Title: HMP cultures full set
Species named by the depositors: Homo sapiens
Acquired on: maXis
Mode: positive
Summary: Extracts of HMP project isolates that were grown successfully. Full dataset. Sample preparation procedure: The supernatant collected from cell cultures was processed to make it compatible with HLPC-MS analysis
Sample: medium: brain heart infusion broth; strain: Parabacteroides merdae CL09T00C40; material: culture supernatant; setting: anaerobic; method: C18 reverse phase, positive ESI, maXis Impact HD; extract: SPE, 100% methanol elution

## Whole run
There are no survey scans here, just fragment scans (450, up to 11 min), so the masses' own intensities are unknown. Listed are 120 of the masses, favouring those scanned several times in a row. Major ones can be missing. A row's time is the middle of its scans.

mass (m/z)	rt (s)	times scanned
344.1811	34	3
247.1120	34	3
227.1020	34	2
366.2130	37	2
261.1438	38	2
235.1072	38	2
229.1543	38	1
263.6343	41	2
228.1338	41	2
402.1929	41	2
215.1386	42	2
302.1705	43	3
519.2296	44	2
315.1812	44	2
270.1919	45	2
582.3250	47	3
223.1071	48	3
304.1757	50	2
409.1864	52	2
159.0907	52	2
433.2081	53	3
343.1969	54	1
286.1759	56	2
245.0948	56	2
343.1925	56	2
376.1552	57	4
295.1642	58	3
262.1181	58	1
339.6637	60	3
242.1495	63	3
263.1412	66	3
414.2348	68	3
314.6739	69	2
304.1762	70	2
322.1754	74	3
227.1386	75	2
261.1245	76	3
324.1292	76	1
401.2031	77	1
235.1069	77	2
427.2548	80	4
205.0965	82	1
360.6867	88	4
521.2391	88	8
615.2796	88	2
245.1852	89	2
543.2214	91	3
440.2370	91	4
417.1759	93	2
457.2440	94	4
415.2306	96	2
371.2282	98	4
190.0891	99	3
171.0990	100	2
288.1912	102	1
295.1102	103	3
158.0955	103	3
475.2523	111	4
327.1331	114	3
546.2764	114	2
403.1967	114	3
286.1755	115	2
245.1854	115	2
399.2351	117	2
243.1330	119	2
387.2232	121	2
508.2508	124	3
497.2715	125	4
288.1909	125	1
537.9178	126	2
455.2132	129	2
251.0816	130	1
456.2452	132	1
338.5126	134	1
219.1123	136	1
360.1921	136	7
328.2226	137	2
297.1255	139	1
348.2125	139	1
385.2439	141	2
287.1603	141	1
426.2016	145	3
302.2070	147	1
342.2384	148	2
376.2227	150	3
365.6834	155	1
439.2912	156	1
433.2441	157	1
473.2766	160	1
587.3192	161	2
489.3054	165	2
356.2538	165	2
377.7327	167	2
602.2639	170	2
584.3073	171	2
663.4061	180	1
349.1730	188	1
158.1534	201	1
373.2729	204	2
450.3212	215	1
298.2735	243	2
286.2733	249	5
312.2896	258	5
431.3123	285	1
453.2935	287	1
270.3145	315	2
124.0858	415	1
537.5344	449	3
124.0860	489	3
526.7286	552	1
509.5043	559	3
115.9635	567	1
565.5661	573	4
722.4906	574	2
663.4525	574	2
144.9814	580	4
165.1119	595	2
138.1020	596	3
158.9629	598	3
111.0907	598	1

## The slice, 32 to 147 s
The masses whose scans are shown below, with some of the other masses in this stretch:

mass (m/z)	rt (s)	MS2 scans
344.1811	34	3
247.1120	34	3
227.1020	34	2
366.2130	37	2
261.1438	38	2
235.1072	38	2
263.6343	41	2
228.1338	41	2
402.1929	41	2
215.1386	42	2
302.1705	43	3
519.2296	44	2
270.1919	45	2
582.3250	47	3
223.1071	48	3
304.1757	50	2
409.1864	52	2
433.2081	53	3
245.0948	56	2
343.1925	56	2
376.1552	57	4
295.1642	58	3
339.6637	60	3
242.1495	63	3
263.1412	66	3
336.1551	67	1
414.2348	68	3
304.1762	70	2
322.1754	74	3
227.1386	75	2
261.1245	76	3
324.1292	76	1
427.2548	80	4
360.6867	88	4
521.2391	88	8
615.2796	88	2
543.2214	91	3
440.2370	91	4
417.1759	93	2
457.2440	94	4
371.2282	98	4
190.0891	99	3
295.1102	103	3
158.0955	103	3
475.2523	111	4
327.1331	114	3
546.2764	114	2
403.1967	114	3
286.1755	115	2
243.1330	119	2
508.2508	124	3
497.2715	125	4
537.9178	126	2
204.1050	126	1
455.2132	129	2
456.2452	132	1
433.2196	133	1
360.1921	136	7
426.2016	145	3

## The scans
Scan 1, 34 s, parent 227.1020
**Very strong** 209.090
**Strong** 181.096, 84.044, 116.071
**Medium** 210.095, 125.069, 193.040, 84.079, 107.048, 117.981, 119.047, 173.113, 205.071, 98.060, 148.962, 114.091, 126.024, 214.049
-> Composition C10H15N2O4+; not identified further. May be an in-source fragment.

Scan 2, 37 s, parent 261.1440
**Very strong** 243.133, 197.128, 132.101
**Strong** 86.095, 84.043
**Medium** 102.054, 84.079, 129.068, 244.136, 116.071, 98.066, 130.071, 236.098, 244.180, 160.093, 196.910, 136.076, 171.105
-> [M+H]+ of C11H20N2O5; a weak lead is Glu-Leu, CC(C)CC(NC(=O)C(N)CCC(=O)O)C(=O)O or something close to it.
Fragment ions: 84.043 C4H6NO+; 86.095 C5H12N+; 102.054 C4H8NO2+; 116.071 C5H10NO2+; 132.101 C6H14NO2+; 136.076 C8H10NO+; 197.128 C10H17N2O2+; 243.133 C11H19N2O4+

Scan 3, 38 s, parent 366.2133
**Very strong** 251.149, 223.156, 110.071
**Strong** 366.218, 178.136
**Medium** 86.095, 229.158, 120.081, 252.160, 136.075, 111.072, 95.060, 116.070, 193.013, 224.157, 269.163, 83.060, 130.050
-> [M+H]+ of C17H27N5O4; a weak lead is CC(C)CC(NC(=O)C(N)Cc1cnc[nH]1)C(=O)N1CCCC1C(=O)O or something close to it.
Candidates for C17H27N5O4 [M+H]+, with the chance of each: CC(C)CC(NC(=O)C(N)Cc1cnc[nH]1)C(=O)N1CCCC1C(=O)O: 0.44; CCC(C)C(NC(=O)C(N)Cc1cnc[nH]1)C(=O)N1CCCC1C(=O)O: 0.16; none of these: 0.40
Fragment ions: 83.060 C4H7N2+; 95.060 C5H7N2+; 110.071 C5H8N3+; 116.070 C5H10NO2+; 130.050 C5H8NO3+; 136.075 C8H10NO+; 178.136 C12H18O+•; 251.149 C12H19N4O2+; 252.160 C14H22NO3+

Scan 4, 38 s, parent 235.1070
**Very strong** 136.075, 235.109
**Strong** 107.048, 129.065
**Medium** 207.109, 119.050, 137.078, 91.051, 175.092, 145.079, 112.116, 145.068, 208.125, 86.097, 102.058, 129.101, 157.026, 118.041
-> Ion C12H15N2O3+, likely [M+H]+ of C12H14N2O3; structure open.
Candidates for C12H14N2O3 [M+H]+, with the chance of each: cyclo(L-Tyr-Ala), CC1NC(=O)C(Cc2ccc(O)cc2)NC1=O: 0.14; none of these: 0.86
Fragment ions: 91.051 C2H7N2O2+; 107.048 C7H7O+; 129.065 C5H9N2O2+; 136.075 C8H10NO+; 235.109 precursor

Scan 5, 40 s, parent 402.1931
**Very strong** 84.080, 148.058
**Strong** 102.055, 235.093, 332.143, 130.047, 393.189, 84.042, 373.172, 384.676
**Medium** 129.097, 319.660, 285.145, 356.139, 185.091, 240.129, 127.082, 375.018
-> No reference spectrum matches. Formula: undetermined. By mass alone: 102.055 C4H8NO2+, 84.080 C5H10N+.

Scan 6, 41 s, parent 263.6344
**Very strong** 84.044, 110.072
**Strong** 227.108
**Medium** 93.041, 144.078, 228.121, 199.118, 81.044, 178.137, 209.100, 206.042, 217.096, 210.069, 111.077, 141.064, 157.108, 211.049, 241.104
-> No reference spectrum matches. Formula: undetermined.

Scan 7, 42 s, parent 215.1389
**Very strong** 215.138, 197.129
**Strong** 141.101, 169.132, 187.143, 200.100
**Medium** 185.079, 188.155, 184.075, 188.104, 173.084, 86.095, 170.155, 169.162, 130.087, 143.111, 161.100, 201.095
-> Ion C10H19N2O3+, likely [M+H]+ of C10H18N2O3; structure open.

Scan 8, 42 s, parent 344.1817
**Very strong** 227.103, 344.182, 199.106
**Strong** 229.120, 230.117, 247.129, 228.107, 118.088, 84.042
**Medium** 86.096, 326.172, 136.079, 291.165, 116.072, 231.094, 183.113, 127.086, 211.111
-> Ion C15H26N3O6+, likely [M+H]+ of C15H25N3O6; structure open.
Candidates for C15H25N3O6 [M+H]+, with the chance of each: Pro-Glu-Val, CC(C)C(NC(=O)C(CCC(=O)O)NC(=O)C1CCCN1)C(=O)O: 0.21; CC(C)C(N)C(=O)ON1CCCC1C(=O)ON1CCCC1C(=O)O: 0.03; none of these: 0.76
Fragment ions: 86.096 C5H12N+; 127.086 C6H11N2O+; 183.113 C9H15N2O2+; 199.106 C9H15N2O3+; 211.111 C13H13N3+•; 227.103 C10H15N2O4+; 229.120 C13H15N3O+•; 230.117 C14H16NO2+; 247.129 C10H19N2O5+; 326.172 C15H24N3O5+; 344.182 precursor

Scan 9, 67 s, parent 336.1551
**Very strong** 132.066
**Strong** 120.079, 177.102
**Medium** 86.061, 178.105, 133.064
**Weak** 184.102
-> Ion C16H22N3O5+, likely [M+H]+ of C16H21N3O5; structure open. Class: Carboxylic acids and derivatives.
Candidates for C16H21N3O5 [M+H]+, with the chance of each: NCC(=O)NC(Cc1ccccc1)C(=O)N1CC(O)CC1C(=O)O (in silico): 0.13; NC(Cc1ccccc1)C(=O)NCC(=O)N1CC(O)CC1C(=O)O (in silico): 0.08; none of these: 0.79
Fragment ions: 86.061 C4H8NO+; 132.066 C5H10NO3+; 133.064 C9H9O+; 177.102 C10H13N2O+

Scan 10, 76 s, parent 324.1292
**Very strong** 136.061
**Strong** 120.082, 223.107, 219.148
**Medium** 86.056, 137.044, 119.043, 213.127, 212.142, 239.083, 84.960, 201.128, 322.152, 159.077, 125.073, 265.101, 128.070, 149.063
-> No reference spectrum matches. Formula: undetermined.

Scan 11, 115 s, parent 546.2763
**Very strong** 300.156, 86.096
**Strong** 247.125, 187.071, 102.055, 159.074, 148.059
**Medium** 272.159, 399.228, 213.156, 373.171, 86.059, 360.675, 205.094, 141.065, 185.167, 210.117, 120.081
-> Ion C23H40N5O10+, likely [M+H]+ of C23H39N5O10; structure open.
Fragment ions: 86.059 C4H8NO+; 86.096 C5H12N+; 102.055 C4H8NO2+; 141.065 C6H9N2O2+; 148.059 C5H10NO4+; 187.071 C7H11N2O4+; 272.159 C12H22N3O4+; 373.171 C15H25N4O7+

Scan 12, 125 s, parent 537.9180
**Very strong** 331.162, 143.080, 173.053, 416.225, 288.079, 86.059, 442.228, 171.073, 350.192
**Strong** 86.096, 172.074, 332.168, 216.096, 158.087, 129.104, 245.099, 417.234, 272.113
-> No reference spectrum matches. Formula: undetermined. By mass alone: 86.096 C5H12N+, 86.059 C4H8NO+.

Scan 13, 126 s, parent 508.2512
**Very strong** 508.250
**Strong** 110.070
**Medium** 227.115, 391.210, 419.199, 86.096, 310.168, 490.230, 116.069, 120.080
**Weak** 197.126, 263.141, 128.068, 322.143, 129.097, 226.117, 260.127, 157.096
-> Ion C22H34N7O7+, likely [M+H]+ of C22H33N7O7; structure open. This scan alone may not settle the call.
Fragment ions: 86.096 C5H12N+; 110.070 C5H8N3+; 157.096 C7H13N2O2+; 226.117 C10H16N3O3+; 260.127 C15H18NO3+; 310.168 C19H22N2O2+•; 508.250 precursor

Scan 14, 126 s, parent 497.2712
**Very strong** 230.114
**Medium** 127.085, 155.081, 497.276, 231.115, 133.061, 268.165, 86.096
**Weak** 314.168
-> [M+H]+ of C22H36N6O7; a weak lead is CCC(C)C(NC(=O)C1CCCN1C(=O)CN)C(=O)N1CCCC1C(=O)NC(CC(N)=O)C(=O)O or something close to it.
Fragment ions: 86.096 C5H12N+; 133.061 C4H9N2O3+; 155.081 C7H11N2O2+; 230.114 C9H16N3O4+; 268.165 C13H22N3O3+; 497.276 precursor

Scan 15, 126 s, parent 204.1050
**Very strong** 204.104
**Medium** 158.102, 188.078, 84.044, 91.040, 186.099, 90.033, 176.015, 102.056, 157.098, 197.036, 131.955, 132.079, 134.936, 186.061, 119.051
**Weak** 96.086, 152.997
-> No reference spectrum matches. Formula: undetermined. By mass alone: 84.044 C4H6NO+.

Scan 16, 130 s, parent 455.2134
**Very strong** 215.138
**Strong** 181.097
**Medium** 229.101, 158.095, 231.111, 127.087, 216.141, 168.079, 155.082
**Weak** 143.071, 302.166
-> Ion C20H31N4O8+, likely [M+H]+ of C20H30N4O8; structure open.
Candidates for C20H30N4O8 [M+H]+, with the chance of each: CC(C)C(NC(=O)C1CCCN1C(=O)C(CCC(=O)O)NC(=O)C1CCC(=O)N1)C(=O)O (in silico): 0.21; none of these: 0.79
Fragment ions: 127.087 C6H11N2O+; 143.071 C7H11O3+; 155.082 C7H11N2O2+; 158.095 C11H12N+; 168.079 C12H10N+; 181.097 C9H13N2O2+; 215.138 C10H19N2O3+; 231.111 C13H15N2O2+

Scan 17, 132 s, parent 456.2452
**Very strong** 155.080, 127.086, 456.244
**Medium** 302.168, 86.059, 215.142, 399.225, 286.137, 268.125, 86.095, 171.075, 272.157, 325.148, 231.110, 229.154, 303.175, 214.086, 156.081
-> Ion C20H34N5O7+, likely [M+H]+ of C20H33N5O7; structure open.
Fragment ions: 86.059 C4H8NO+; 86.095 C5H12N+; 127.086 C6H11N2O+; 155.080 C7H11N2O2+; 171.075 C5H9N5O2+•; 214.086 C13H12NO2+; 215.142 C15H19O+; 229.154 C11H21N2O3+; 268.125 C7H18N5O6+; 272.157 C7H22N5O6+; 325.148 C14H21N4O5+; 399.225 C18H31N4O6+; 456.244 precursor

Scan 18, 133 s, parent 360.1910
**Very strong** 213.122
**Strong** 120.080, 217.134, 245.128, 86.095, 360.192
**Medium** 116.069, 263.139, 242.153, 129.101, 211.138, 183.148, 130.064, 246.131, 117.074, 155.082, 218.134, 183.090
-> Ion C19H26N3O4+, likely [M+H]+ of C19H25N3O4; structure open.
Candidates for C19H25N3O4 [M+H]+, with the chance of each: Phe-Pro-Pro, NC(Cc1ccccc1)C(=O)N1CCCC1C(=O)N1CCCC1C(=O)O: 0.38; Pro-Phe-Pro, O=C(NC(Cc1ccccc1)C(=O)N1CCCC1C(=O)O)C1CCCN1: 0.15; none of these: 0.47
Fragment ions: 86.095 C5H12N+; 116.069 C5H10NO2+; 129.101 C6H13N2O+; 130.064 C9H8N+; 155.082 C7H11N2O2+; 183.090 C12H11N2+; 183.148 C10H19N2O+; 213.122 C10H17N2O3+; 217.134 C13H17N2O+; 242.153 C16H20NO+; 245.128 C14H17N2O2+; 263.139 C14H19N2O3+; 360.192 precursor

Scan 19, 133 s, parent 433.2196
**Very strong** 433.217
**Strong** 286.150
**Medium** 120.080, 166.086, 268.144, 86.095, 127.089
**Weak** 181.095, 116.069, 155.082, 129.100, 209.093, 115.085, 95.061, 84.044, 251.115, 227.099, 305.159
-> Ion C20H29N6O5+, likely [M+H]+ of C20H28N6O5; structure open.
Candidates, with the chance of each: N=C(N)NCCCC(NC(=O)C1CCC(=O)N1)C(=O)NC(Cc1ccccc1)C(=O)O as [M+H]+ (in silico): 0.14; Glu-Arg-Phe, NC(N)=NCCCC(NC(=O)C(N)CCC(=O)O)C(=O)NC(Cc1ccccc1)C(=O)O as [M+H-H2O]+: 0.04; none of these: 0.82
Fragment ions: 84.044 C4H6NO+; 86.095 C5H12N+; 95.061 C5H7N2+; 115.085 C5H11N2O+; 116.069 C5H10NO2+; 155.082 C7H11N2O2+; 166.086 C9H12NO2+; 209.093 C10H13N2O3+; 227.099 C8H13N5O3+•; 268.144 C16H18N3O+; 286.150 C11H20N5O4+; 305.159 C15H21N4O3+; 433.217 precursor

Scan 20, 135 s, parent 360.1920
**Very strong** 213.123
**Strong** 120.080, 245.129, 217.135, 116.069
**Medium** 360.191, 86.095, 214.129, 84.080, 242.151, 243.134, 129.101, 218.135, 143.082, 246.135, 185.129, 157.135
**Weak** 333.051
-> [M+H]+ of C19H25N3O4; probably Phe-Pro-Pro, NC(Cc1ccccc1)C(=O)N1CCCC1C(=O)N1CCCC1C(=O)O or a near isomer. Class: Polypeptides.
Fragment ions: 84.080 C5H10N+; 86.095 C5H12N+; 116.069 C5H10NO2+; 129.101 C6H13N2O+; 143.082 C6H11N2O2+; 185.129 C9H17N2O2+; 213.123 C10H17N2O3+; 243.134 C11H19N2O4+; 245.129 C14H17N2O2+; 360.191 precursor

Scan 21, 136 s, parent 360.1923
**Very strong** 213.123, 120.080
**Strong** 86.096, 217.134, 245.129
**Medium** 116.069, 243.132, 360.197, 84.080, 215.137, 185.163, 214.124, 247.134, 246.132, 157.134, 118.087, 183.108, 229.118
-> Ion C19H26N3O4+, likely [M+H]+ of C19H25N3O4; structure open.
Candidates for C19H25N3O4 [M+H]+, with the chance of each: Phe-Pro-Pro, NC(Cc1ccccc1)C(=O)N1CCCC1C(=O)N1CCCC1C(=O)O: 0.26; Pro-Phe-Pro, O=C(NC(Cc1ccccc1)C(=O)N1CCCC1C(=O)O)C1CCCN1: 0.07; none of these: 0.67
Fragment ions: 84.080 C5H10N+; 86.096 C5H12N+; 118.087 C5H12NO2+; 157.134 C8H17N2O+; 185.163 C10H21N2O+; 213.123 C10H17N2O3+; 215.137 C10H19N2O3+; 217.134 C13H17N2O+; 229.118 C10H17N2O4+; 243.132 C11H19N2O4+; 245.129 C14H17N2O2+

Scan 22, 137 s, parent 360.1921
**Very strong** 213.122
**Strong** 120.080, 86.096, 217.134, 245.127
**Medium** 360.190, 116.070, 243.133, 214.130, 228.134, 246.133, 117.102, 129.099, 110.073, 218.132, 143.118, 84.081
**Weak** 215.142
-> [M+H]+ of C19H25N3O4; a weak lead is Phe-Pro-Pro, NC(Cc1ccccc1)C(=O)N1CCCC1C(=O)N1CCCC1C(=O)O or something close to it.
Fragment ions: 84.081 C5H10N+; 86.096 C5H12N+; 116.070 C5H10NO2+; 117.102 C5H13N2O+; 143.118 C7H15N2O+; 213.122 C10H17N2O3+; 215.142 C15H19O+; 217.134 C13H17N2O+; 228.134 C10H18N3O3+; 243.133 C11H19N2O4+; 245.127 C14H17N2O2+; 360.190 precursor

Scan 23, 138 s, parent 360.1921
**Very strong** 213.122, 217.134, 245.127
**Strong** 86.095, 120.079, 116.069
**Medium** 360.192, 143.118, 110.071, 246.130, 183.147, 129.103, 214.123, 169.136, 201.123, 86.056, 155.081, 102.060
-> Ion C19H26N3O4+, likely [M+H]+ of C19H25N3O4; structure open.
Candidates for C19H25N3O4 [M+H]+, with the chance of each: Phe-Pro-Pro, NC(Cc1ccccc1)C(=O)N1CCCC1C(=O)N1CCCC1C(=O)O: 0.26; Pro-Phe-Pro, O=C(NC(Cc1ccccc1)C(=O)N1CCCC1C(=O)O)C1CCCN1: 0.07; none of these: 0.67
Fragment ions: 86.095 C5H12N+; 110.071 C5H8N3+; 116.069 C5H10NO2+; 129.103 C6H13N2O+; 143.118 C7H15N2O+; 155.081 C7H11N2O2+; 183.147 C10H19N2O+; 201.123 C9H17N2O3+; 213.122 C10H17N2O3+; 217.134 C13H17N2O+; 245.127 C14H17N2O2+; 360.192 precursor

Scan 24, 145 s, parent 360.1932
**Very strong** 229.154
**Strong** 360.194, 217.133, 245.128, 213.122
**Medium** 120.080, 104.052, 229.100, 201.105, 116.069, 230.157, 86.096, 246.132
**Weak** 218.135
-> Ion C16H30N3O4S+, likely [M+H]+ of C16H29N3O4S; structure open.
Candidates for C16H29N3O4S [M+H]+, with the chance of each: Met-Pro-Ile, CCC(C)C(NC(=O)C1CCCN1C(=O)C(N)CCSC)C(=O)O: 0.26; Met-Pro-Leu, CSCCC(N)C(=O)N1CCCC1C(=O)NC(CC(C)C)C(=O)O: 0.21; none of these: 0.53
Fragment ions: 86.096 C5H12N+; 104.052 C4H10NS+; 116.069 C5H10NO2+; 201.105 C9H17N2OS+; 213.122 C10H17N2O3+; 217.133 C13H17N2O+; 229.100 C10H17N2O2S+; 229.154 C11H21N2O3+; 245.128 C14H17N2O2+; 360.194 precursor

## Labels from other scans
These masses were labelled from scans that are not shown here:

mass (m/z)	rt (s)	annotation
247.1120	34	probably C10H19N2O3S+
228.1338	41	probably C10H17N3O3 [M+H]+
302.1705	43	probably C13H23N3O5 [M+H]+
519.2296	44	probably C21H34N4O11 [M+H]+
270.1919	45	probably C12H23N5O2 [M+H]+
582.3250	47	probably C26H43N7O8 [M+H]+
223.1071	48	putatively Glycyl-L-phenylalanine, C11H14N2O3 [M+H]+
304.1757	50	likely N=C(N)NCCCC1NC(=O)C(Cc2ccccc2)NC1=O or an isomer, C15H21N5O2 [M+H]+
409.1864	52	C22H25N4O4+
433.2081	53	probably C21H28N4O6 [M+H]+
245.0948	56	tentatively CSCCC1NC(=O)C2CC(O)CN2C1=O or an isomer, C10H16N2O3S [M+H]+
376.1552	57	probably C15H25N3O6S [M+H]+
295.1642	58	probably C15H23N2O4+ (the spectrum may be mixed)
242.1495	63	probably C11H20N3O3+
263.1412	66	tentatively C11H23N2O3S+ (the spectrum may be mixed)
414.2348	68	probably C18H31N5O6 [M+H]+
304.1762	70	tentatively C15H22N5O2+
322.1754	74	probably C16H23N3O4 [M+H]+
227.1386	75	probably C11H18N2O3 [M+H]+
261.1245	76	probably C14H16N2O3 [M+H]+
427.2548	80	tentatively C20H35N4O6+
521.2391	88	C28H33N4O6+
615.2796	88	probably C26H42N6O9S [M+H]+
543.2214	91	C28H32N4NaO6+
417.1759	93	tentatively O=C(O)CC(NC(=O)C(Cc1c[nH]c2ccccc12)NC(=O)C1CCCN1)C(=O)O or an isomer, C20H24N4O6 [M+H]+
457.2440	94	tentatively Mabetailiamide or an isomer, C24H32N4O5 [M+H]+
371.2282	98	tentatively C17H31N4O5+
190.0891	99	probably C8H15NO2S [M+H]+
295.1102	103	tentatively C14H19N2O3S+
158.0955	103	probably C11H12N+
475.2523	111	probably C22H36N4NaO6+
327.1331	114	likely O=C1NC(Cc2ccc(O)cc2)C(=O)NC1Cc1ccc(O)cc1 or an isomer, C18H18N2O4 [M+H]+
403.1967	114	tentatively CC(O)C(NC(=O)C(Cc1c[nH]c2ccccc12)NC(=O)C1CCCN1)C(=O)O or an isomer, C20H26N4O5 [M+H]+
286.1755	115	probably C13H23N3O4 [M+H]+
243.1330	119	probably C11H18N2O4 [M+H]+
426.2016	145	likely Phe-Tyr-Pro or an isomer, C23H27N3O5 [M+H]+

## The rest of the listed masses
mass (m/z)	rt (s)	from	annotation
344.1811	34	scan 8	probably C15H25N3O6 [M+H]+
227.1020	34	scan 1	probably C10H15N2O4+
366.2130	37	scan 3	tentatively CC(C)CC(NC(=O)C(N)Cc1cnc[nH]1)C(=O)N1CCCC1C(=O)O or an isomer, C17H27N5O4 [M+H]+
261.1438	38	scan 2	tentatively Glu-Leu or an isomer, C11H20N2O5 [M+H]+
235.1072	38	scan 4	probably C12H14N2O3 [M+H]+
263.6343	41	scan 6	unlabelled
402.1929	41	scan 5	unlabelled
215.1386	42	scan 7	probably C10H18N2O3 [M+H]+
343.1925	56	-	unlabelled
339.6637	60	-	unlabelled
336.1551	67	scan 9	probably C16H21N3O5 [M+H]+
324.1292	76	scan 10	unlabelled
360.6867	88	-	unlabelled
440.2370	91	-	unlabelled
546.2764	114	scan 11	probably C23H39N5O10 [M+H]+
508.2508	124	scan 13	probably C22H33N7O7 [M+H]+
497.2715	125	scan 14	tentatively CCC(C)C(NC(=O)C1CCCN1C(=O)CN)C(=O)N1CCCC1C(=O)NC(CC(N)=O)C(=O)O or an isomer, C22H36N6O7 [M+H]+
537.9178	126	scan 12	unlabelled
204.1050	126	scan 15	unlabelled
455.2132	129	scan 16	probably C20H30N4O8 [M+H]+
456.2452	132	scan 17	probably C20H33N5O7 [M+H]+
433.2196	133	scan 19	probably C20H28N6O5 [M+H]+
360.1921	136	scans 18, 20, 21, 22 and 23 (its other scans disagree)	likely Phe-Pro-Pro or an isomer, C19H25N3O4 [M+H]+